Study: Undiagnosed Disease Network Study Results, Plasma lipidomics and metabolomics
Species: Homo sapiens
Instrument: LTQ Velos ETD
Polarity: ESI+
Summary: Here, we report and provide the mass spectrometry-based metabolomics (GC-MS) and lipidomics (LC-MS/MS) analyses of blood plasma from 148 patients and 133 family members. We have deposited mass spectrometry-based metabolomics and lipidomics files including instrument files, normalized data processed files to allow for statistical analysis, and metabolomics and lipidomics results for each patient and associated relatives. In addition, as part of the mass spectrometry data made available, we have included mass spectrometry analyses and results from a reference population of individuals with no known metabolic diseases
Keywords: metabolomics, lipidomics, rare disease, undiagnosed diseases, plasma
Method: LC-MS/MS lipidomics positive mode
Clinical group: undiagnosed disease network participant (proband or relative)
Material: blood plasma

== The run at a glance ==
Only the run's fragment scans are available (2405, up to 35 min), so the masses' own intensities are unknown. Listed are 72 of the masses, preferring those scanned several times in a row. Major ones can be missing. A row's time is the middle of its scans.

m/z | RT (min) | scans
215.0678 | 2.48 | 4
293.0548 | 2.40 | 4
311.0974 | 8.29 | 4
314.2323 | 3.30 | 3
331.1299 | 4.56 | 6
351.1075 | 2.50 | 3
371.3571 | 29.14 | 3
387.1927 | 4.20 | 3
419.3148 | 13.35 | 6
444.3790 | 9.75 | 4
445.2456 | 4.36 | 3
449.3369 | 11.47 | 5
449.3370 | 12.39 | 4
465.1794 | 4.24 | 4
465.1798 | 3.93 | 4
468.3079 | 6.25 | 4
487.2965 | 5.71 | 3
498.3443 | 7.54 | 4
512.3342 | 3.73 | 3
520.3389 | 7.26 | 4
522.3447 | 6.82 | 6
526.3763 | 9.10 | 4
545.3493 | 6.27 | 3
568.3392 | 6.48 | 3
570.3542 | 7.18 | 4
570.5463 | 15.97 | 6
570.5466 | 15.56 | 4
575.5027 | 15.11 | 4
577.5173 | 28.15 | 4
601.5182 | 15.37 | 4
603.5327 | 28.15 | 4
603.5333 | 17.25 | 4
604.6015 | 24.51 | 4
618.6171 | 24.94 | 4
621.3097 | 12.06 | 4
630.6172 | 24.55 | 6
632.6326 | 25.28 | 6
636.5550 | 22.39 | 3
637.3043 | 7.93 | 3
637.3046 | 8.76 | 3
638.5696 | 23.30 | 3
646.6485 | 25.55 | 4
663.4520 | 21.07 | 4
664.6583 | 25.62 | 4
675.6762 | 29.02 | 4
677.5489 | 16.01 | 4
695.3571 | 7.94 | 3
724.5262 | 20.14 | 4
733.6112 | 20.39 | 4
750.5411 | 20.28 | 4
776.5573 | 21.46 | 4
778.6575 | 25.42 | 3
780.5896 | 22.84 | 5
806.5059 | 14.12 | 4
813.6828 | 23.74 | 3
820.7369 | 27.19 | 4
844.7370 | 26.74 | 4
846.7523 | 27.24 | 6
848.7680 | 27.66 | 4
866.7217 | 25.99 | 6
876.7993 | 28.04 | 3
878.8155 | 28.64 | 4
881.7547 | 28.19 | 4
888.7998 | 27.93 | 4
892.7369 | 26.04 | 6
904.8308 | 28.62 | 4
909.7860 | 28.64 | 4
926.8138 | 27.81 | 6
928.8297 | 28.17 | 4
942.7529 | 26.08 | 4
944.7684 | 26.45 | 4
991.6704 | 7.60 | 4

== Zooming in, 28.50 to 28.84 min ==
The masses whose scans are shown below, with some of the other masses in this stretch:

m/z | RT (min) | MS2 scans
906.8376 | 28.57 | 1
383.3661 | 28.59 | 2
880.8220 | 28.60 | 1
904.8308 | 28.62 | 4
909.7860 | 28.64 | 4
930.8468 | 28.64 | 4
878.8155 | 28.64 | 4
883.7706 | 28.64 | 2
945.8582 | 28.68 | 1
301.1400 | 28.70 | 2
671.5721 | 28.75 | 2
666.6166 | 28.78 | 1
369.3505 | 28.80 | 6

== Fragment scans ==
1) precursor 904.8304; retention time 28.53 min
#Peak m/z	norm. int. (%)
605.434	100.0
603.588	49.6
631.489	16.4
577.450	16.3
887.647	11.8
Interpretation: Ion formula probably C57H110NO6+. Some main peaks are unassigned, so the spectrum may be mixed.

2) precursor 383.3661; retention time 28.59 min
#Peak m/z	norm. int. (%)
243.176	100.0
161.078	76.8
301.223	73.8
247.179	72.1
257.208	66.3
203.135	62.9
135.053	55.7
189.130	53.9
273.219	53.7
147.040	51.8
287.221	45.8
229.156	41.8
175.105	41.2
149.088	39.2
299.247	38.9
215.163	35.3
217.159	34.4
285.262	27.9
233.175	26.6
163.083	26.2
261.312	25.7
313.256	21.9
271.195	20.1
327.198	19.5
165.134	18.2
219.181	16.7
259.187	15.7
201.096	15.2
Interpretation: The ion is C28H47+. A better scan would help confirm this. Some main peaks are unassigned, so the spectrum may be mixed.

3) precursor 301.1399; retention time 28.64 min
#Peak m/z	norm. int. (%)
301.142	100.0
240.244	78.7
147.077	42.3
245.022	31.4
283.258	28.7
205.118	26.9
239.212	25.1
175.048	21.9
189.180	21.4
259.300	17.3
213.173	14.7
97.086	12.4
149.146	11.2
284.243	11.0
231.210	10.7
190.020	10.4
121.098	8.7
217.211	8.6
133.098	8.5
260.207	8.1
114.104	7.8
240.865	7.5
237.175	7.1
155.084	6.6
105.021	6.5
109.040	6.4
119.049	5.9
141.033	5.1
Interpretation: Ion formula probably C16H22NaO4+. A better scan would help confirm this.

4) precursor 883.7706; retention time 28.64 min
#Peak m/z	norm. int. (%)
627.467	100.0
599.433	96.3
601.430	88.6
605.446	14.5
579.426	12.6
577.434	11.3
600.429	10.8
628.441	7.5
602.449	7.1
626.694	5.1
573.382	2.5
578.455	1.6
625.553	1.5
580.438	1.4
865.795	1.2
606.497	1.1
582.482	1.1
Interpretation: The ion is C55H104NaO6+. A better scan would help confirm this. Some main peaks are unassigned, so the spectrum may be mixed.

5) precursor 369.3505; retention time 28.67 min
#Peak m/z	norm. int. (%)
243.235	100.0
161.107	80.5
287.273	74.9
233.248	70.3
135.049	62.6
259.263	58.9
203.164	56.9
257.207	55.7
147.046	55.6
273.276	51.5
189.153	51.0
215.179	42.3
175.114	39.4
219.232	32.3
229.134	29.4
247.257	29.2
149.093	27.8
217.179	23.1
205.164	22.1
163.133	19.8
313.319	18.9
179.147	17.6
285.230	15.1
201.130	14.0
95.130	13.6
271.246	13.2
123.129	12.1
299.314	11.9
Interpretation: The ion is C27H45+. A better scan would help confirm this. Some main peaks are unassigned, so the spectrum may be mixed.

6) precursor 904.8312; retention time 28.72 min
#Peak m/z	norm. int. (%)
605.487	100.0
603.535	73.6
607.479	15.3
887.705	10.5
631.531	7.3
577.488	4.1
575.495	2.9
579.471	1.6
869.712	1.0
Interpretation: The ion is C57H110NO6+. A better scan would help confirm this. Some main peaks are unassigned, so the spectrum may be mixed.

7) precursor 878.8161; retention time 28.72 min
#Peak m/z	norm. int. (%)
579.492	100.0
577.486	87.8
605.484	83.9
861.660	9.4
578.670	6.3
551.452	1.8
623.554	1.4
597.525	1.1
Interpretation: Ion formula probably C55H108NO6+. A better scan would help confirm this. Some main peaks are unassigned, so the spectrum may be mixed.

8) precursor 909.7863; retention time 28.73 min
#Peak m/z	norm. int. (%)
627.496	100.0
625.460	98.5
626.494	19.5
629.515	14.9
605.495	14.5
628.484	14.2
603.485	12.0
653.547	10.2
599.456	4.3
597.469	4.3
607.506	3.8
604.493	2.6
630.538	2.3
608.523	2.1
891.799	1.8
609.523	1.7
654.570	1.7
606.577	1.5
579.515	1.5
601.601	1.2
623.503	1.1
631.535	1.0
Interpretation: The ion is C57H106NaO6+. A better scan would help confirm this.

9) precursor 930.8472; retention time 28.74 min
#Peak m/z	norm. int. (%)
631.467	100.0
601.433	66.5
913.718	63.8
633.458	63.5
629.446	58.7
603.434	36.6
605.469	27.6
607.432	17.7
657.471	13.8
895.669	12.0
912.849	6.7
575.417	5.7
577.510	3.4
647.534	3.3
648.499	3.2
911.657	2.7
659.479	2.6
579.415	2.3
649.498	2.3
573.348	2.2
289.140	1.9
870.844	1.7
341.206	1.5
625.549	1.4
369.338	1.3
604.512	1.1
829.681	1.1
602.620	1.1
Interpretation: Ion formula probably C59H112NO6+. Some main peaks are unassigned, so the spectrum may be mixed.

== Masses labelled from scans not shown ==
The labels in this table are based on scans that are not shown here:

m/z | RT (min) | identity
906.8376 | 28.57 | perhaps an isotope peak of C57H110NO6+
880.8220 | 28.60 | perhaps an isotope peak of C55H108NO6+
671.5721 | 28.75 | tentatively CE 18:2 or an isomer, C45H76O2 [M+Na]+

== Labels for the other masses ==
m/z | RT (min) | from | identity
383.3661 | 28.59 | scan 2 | probably C28H47+ (the spectrum may be mixed)
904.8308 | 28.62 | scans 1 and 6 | tentatively C57H110NO6+ (the spectrum may be mixed)
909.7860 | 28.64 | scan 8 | probably C57H106NaO6+
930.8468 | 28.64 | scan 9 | tentatively C59H112NO6+ (the spectrum may be mixed)
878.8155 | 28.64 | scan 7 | tentatively C55H108NO6+ (the spectrum may be mixed)
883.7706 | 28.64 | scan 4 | probably C55H104NaO6+ (the spectrum may be mixed)
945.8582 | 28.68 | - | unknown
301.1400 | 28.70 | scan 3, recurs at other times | tentatively C16H22NaO4+ (perhaps background, or a peak's tail)
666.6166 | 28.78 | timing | probably [M+NH4]+ of the molecule that gives 671.5721 (tentatively CE 18:2 or an isomer)
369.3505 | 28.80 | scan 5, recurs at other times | probably C27H45+ (the spectrum may be mixed) (perhaps background, or a peak's tail)

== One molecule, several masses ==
- At 28.75 min, 2 masses probably come from one molecule, tentatively CE 18:2 or an isomer (C45H76O2): 671.5721 [M+Na]+ and 666.6166 [M+NH4]+.